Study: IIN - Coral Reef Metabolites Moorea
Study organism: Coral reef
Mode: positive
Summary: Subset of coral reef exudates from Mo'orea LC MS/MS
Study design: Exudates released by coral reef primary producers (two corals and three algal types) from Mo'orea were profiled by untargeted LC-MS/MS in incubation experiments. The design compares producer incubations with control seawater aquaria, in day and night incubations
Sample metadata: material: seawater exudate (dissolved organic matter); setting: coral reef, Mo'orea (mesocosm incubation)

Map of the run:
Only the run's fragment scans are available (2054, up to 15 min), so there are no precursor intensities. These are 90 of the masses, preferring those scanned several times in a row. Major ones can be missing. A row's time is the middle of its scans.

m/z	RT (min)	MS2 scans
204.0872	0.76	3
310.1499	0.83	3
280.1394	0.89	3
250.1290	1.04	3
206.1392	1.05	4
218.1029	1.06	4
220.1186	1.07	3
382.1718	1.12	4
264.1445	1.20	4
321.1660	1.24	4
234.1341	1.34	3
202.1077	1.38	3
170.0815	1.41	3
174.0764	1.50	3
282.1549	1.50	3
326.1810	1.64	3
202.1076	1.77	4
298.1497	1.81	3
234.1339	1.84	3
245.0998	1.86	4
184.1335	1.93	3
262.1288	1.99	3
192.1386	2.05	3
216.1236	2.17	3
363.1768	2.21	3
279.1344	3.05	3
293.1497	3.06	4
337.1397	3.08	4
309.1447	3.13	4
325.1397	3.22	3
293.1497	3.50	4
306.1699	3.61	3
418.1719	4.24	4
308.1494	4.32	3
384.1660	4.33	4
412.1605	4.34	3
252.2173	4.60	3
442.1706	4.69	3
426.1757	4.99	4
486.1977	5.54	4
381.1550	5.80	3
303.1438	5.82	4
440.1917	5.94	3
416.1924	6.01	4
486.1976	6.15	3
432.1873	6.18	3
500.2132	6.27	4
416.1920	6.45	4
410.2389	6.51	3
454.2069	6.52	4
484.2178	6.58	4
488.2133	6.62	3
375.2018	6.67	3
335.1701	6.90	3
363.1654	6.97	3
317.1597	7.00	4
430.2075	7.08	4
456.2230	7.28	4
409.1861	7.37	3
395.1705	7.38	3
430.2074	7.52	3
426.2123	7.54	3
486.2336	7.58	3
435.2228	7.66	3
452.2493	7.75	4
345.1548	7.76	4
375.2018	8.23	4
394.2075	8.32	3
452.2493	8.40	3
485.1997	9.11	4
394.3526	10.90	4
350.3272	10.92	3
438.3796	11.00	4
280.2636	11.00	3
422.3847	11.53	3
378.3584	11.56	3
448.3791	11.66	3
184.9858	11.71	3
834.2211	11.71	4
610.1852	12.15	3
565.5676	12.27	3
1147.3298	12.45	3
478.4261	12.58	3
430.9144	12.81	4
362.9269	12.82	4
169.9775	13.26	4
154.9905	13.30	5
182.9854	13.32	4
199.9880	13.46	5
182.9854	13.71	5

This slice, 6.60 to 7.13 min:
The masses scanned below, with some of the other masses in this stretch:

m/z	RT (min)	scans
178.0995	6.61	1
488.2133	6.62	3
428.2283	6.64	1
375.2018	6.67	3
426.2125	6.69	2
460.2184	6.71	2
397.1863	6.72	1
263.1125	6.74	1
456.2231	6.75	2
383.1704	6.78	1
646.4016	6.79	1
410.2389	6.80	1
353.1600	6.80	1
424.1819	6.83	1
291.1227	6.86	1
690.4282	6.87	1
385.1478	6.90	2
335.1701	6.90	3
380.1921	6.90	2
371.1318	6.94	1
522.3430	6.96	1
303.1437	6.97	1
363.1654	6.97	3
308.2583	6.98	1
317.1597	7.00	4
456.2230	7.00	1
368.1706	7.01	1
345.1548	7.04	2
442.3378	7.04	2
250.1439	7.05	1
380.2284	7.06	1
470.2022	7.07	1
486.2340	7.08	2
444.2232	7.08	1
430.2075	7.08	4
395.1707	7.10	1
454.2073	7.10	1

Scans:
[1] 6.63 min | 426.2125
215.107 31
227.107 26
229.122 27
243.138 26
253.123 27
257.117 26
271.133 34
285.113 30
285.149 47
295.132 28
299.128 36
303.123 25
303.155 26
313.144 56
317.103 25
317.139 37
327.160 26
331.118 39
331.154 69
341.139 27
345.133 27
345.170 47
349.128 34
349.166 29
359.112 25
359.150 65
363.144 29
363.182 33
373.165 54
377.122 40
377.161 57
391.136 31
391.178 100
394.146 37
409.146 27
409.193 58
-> Likely formula C21H28O8 ([M+NH4]+, ion C21H32NO8+). (p = 0.96).
Peak assignments:
- 377.161: C20H25O7+
- 373.165: C21H25O6+ (2 H2O + NH3 lost)
- 363.182: C20H27O6+ (CH5NO2 lost)
- 363.144: C19H23O7+
- 359.150: C20H23O6+
- 349.128: C18H21O7+
- 345.170: C20H25O5+
- 345.133: C19H21O6+
- 341.139: C20H21O5+
- 331.154: C19H23O5+
- 331.118: C18H19O6+
- 327.160: C20H23O4+
- 317.139: C18H21O5+
- 313.144: C19H21O4+
- 299.128: C18H19O4+
- 295.132: C19H19O3+
- 285.149: C18H21O3+
- 243.138: C16H19O2+
- 229.122: C15H17O2+
- 227.107: C15H15O2+
- 215.107: C14H15O2+

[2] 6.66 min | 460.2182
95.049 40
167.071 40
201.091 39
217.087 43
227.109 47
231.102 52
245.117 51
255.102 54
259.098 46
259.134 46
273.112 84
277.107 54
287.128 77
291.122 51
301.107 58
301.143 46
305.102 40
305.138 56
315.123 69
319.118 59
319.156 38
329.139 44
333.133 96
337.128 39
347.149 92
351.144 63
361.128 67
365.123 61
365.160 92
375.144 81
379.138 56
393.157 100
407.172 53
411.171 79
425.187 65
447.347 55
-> Likely formula C21H30O10 ([M+NH4]+, ion C21H34NO10+).

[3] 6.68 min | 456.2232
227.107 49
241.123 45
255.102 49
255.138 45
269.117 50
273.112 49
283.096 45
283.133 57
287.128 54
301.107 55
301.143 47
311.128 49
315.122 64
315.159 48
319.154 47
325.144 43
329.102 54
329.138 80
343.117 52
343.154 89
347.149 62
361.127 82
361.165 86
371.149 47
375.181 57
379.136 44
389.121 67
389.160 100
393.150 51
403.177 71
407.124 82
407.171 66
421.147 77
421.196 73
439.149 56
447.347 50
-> Likely formula C22H30O9 ([M+NH4]+, ion C22H34NO9+).

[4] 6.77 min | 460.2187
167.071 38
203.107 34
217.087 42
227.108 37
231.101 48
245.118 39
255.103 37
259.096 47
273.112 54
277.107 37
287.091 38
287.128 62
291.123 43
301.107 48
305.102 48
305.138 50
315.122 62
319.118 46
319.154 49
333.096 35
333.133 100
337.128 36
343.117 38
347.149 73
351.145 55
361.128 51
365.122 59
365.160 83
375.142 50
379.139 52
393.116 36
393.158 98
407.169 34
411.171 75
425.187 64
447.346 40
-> Likely formula C21H30O10 ([M+NH4]+, ion C21H34NO10+).

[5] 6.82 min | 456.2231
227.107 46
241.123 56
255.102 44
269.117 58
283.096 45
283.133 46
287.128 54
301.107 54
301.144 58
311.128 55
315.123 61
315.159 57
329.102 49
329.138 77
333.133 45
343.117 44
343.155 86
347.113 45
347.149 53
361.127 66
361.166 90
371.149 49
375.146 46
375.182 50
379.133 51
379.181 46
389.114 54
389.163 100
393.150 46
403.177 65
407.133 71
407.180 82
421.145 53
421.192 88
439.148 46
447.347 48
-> Composition C22H34NO9+; not identified further.

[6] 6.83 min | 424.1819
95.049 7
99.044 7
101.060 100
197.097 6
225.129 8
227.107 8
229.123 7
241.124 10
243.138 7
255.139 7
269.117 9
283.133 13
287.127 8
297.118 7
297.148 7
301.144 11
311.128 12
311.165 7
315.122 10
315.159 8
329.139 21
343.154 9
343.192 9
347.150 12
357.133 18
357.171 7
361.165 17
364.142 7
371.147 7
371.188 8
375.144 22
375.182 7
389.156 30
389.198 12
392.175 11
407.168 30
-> By mass alone: 101.060 C5H9O2+, 99.044 C5H7O2+, 95.049 C6H7O+. No formula scored well. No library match.

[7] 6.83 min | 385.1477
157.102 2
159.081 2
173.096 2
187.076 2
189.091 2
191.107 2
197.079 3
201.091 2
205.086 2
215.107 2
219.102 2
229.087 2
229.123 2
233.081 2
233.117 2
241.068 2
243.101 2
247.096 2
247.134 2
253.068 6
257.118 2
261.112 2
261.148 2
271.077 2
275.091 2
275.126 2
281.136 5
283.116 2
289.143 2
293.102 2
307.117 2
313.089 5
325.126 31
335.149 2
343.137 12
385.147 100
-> Likely formula C16H26O9 ([M+Na]+, ion C16H26NaO9+). (p = 0.90).
Peak assignments:
- 385.147: C16H26NaO9+ precursor
- 343.137: C14H24NaO8+ (C2H2O lost)
- 325.126: C14H22NaO7+ (C2H4O2 lost)
- 313.089: C12H18NaO8+ (C4H8O lost)
- 307.117: C16H19O6+
- 293.102: C15H17O6+
- 283.116: C12H20NaO6+
- 281.136: C13H22NaO5+
- 275.126: C14H20NaO4+
- 275.091: C15H15O5+
- 261.112: C15H17O4+
- 253.068: C10H14NaO6+
- 247.134: C15H19O3+
- 247.096: C14H15O4+
- 243.101: C15H15O3+
- 241.068: C9H14NaO6+
- 233.117: C14H17O3+
- 233.081: C13H13O4+
- 229.123: C15H17O2+
- 229.087: C14H13O3+
- 219.102: C13H15O3+
- 215.107: C14H15O2+
- 205.086: C12H13O3+
- 201.091: C13H13O2+
- 197.079: C8H14NaO4+
- 191.107: C12H15O2+
- 189.091: C12H13O2+
- 187.076: C12H11O2+
- 173.096: C12H13O+
- 159.081: C11H11O+
- 157.102: C12H13+

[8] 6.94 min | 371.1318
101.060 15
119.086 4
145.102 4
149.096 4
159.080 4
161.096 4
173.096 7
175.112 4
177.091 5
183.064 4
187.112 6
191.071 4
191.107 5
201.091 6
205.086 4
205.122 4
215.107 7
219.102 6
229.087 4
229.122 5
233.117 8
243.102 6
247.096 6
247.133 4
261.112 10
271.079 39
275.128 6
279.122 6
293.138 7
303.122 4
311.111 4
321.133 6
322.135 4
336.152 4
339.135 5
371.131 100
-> Likely formula C15H24O9 ([M+Na]+, ion C15H24NaO9+). (p = 0.84).
Peak assignments:
- 371.131: C15H24NaO9+ precursor
- 311.111: C13H20NaO7+ (C2H4O2 lost)
- 279.122: C15H19O5+
- 271.079: C10H16NaO7+
- 247.096: C14H15O4+
- 233.117: C14H17O3+
- 229.087: C14H13O3+
- 219.102: C13H15O3+
- 215.107: C14H15O2+
- 205.122: C13H17O2+
- 205.086: C12H13O3+
- 201.091: C13H13O2+
- 191.107: C12H15O2+
- 191.071: C11H11O3+
- 187.112: C13H15O+
- 183.064: C7H12NaO4+
- 177.091: C11H13O2+
- 175.112: C12H15O+
- 173.096: C12H13O+
- 161.096: C11H13O+
- 159.080: C11H11O+
- 149.096: C10H13O+
- 145.102: C11H13+
- 119.086: C9H11+
- 101.060: C5H9O2+

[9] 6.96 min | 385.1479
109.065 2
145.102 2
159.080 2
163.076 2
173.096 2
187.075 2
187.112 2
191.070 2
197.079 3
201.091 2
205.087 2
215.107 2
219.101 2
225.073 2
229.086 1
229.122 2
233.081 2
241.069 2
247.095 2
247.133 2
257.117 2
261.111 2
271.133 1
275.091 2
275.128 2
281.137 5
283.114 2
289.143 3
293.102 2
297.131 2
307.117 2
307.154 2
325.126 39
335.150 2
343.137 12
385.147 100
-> Probably not a sample metabolite as such: calcium adduct ion, CaC16H29N2O4S+. (p = 0.60)

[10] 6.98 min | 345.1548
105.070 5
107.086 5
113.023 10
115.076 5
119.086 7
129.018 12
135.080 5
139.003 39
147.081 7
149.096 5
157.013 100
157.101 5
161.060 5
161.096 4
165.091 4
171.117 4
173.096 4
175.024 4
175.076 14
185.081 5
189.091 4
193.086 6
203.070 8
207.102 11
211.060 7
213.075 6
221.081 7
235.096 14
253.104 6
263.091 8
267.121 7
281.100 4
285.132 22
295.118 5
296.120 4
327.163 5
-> Likely formula C16H24O8 ([M+H]+, ion C16H25O8+). (p = 0.82). Class: Carboxylic acids and derivatives.
Peak assignments:
- 295.118: C15H19O6+
- 263.091: C14H15O5+
- 235.096: C13H15O4+
- 213.075: C10H13O5+
- 211.060: C10H11O5+
- 207.102: C12H15O3+
- 193.086: C11H13O3+
- 185.081: C9H13O4+
- 175.076: C11H11O2+
- 173.096: C12H13O+
- 171.117: C13H15+
- 165.091: C10H13O2+
- 161.060: C10H9O2+
- 157.101: C12H13+
- 157.013: C6H5O5+
- 149.096: C10H13O+
- 147.081: C10H11O+
- 135.080: C9H11O+
- 129.018: C5H5O4+
- 119.086: C9H11+
- 115.076: C6H11O2+
- 113.023: C5H5O3+
- 107.086: C8H11+
- 105.070: C8H9+

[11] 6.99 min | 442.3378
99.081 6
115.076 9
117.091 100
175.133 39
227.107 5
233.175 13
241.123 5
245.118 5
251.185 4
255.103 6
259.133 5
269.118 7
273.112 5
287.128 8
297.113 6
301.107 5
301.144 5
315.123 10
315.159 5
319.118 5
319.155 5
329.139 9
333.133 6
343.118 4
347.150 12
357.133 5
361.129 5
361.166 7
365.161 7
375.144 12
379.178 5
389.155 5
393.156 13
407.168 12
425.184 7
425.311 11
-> Likely PPG (7), CC(O)COC(C)COC(C)COC(C)COC(C)COC(C)COC(C)CO or a close isomer (C21H44O8, [M+NH4]+). (p = 0.78). Class: Organooxygen compounds.
Candidates for C21H44O8 [M+NH4]+, with the chance of each:
- PPG (7), CC(O)COC(C)COC(C)COC(C)COC(C)COC(C)COC(C)CO (0.10)
- none of these (0.90)
Peak assignments:
- 425.311: C21H45O8+ (NH3 lost)
- 251.185: C12H27O5+
- 233.175: C12H25O4+
- 175.133: C9H19O3+
- 117.091: C6H13O2+
- 115.076: C6H11O2+
- 99.081: C6H11O+

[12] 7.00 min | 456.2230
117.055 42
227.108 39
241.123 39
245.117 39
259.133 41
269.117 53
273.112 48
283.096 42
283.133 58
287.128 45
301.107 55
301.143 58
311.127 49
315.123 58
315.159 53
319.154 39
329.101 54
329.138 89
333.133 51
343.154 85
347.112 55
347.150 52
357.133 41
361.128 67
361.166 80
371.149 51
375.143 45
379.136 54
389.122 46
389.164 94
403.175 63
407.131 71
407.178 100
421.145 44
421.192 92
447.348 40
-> Likely formula C22H30O9 ([M+NH4]+, ion C22H34NO9+).

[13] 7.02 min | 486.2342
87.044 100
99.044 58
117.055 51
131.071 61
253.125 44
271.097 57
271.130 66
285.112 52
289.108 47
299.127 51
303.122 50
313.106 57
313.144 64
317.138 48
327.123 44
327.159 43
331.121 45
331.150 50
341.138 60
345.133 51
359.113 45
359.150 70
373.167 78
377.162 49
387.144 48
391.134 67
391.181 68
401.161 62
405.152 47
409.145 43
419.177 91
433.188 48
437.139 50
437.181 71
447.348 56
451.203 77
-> Likely formula C23H32O10 ([M+NH4]+, ion C23H36NO10+).

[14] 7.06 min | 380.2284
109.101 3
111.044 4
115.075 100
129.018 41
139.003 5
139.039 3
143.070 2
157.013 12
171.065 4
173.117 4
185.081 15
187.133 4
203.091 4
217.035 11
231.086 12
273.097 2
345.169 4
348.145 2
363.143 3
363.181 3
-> Likely formula C17H30O8 ([M+NH4]+, ion C17H34NO8+). (p = 0.86).
Peak assignments:
- 203.091: C9H15O5+
- 185.081: C9H13O4+
- 173.117: C9H17O3+
- 157.013: C6H5O5+
- 129.018: C5H5O4+
- 115.075: C6H11O2+

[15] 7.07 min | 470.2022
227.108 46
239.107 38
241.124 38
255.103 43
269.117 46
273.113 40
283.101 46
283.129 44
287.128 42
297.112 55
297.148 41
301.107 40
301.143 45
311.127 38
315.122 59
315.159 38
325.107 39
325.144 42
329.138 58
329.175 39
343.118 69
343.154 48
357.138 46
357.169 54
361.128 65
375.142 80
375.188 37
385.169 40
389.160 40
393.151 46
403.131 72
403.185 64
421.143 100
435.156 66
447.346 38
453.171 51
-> Composition C22H32NO10+; not identified further. (p = 1.00).
Peak assignments:
- 403.185: C18H29NO9+•
- 389.160: C21H25O7+
- 375.188: C17H29NO8+•
- 361.128: C19H21O7+
- 357.169: C21H25O5+
- 343.154: C20H23O5+
- 343.118: C19H19O6+
- 329.175: C20H25O4+
- 329.138: C19H21O5+
- 325.144: C20H21O4+
- 325.107: C19H17O5+
- 315.159: C19H23O4+
- 311.127: C19H19O4+
- 301.143: C18H21O4+
- 297.148: C19H21O3+
- 287.128: C17H19O4+
- 273.113: C16H17O4+
- 255.103: C16H15O3+
- 239.107: C16H15O2+
- 227.108: C15H15O2+

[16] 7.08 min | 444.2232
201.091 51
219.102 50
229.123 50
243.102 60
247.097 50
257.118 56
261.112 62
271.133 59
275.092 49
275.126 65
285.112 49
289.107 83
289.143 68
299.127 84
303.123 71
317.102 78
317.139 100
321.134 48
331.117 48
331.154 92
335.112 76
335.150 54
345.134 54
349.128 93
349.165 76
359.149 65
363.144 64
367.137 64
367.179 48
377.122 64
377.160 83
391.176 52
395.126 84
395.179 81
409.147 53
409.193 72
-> Likely formula C21H30O9 ([M+NH4]+, ion C21H34NO9+).

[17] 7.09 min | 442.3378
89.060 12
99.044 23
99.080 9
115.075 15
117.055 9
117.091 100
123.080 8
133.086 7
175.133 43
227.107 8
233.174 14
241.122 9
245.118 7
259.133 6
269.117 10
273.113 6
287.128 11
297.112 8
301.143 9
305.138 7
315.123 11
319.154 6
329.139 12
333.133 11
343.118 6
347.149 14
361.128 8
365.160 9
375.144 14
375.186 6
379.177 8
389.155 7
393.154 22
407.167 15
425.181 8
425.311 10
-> Likely PPG (7), CC(O)COC(C)COC(C)COC(C)COC(C)COC(C)COC(C)CO or a close isomer (C21H44O8, [M+NH4]+). (p = 0.76). Class: Organooxygen compounds.
Candidates for C21H44O8 [M+NH4]+, with the chance of each:
- PPG (7), CC(O)COC(C)COC(C)COC(C)COC(C)COC(C)COC(C)CO (0.16)
- none of these (0.84)
Peak assignments:
- 425.311: C21H45O8+ (NH3 lost)
- 233.174: C12H25O4+
- 175.133: C9H19O3+
- 133.086: C6H13O3+
- 123.080: C8H11O+
- 117.091: C6H13O2+
- 117.055: C5H9O3+
- 115.075: C6H11O2+
- 99.080: C6H11O+
- 99.044: C5H7O2+
- 89.060: C4H9O2+

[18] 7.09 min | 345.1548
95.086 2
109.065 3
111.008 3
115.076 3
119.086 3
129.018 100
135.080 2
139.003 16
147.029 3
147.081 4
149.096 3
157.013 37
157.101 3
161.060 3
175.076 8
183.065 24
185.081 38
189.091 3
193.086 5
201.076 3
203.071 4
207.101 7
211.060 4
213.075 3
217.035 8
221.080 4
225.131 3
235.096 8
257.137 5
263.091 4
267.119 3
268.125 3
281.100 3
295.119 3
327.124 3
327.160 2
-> Likely formula C16H24O8 ([M+H]+, ion C16H25O8+). (p = 0.82).
Peak assignments:
- 235.096: C13H15O4+
- 217.035: C8H9O7+
- 207.101: C12H15O3+
- 193.086: C11H13O3+
- 185.081: C9H13O4+
- 183.065: C9H11O4+
- 175.076: C11H11O2+
- 157.013: C6H5O5+
- 147.081: C10H11O+
- 129.018: C5H5O4+

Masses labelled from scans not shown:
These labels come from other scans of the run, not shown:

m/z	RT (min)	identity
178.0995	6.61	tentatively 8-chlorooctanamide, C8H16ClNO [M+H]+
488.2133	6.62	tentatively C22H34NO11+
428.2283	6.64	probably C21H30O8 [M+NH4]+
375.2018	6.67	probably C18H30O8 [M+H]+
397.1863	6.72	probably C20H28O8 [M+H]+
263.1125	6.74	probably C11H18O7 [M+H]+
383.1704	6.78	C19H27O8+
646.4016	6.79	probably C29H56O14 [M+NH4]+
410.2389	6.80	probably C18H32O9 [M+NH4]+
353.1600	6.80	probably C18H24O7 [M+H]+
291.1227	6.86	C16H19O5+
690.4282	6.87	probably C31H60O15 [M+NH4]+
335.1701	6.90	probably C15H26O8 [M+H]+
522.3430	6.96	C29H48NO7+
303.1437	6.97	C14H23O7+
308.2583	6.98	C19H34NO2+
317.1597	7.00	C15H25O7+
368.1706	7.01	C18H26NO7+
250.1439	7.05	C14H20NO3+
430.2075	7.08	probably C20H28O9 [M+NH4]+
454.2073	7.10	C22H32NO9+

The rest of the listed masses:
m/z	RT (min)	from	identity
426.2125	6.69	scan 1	probably C21H28O8 [M+NH4]+
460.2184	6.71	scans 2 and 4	probably C21H30O10 [M+NH4]+
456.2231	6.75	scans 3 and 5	probably C22H30O9 [M+NH4]+
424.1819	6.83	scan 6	unlabelled
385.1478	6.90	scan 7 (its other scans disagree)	probably C16H26O9 [M+Na]+
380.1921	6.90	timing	probably [M+NH4]+ of the molecule that gives 385.1478 (C16H26O9)
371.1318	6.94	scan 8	probably C15H24O9 [M+Na]+
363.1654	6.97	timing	probably [M+H]+ of the molecule that gives 385.1478 (C16H26O9)
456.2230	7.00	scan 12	probably C22H30O9 [M+NH4]+
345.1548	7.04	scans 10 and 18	probably C16H24O8 [M+H]+
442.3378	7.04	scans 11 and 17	likely PPG (7) or an isomer, C21H44O8 [M+NH4]+, usually a lab contaminant
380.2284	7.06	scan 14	probably C17H30O8 [M+NH4]+
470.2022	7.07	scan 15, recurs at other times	C22H32NO10+ (perhaps background, or a peak's tail)
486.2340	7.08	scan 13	probably C23H32O10 [M+NH4]+
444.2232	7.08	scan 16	probably C21H30O9 [M+NH4]+
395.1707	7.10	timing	probably [M+H-H2O]+ of the molecule that gives 430.2075 (C20H28O9)

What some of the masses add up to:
- At 6.90 min, 3 masses probably come from one molecule, C16H26O9: 385.1478 [M+Na]+, 363.1654 [M+H]+ and 380.1921 [M+NH4]+.
- At 7.08 min, 2 masses probably come from one molecule, C20H28O9: 430.2075 [M+NH4]+ and 395.1707 [M+H-H2O]+.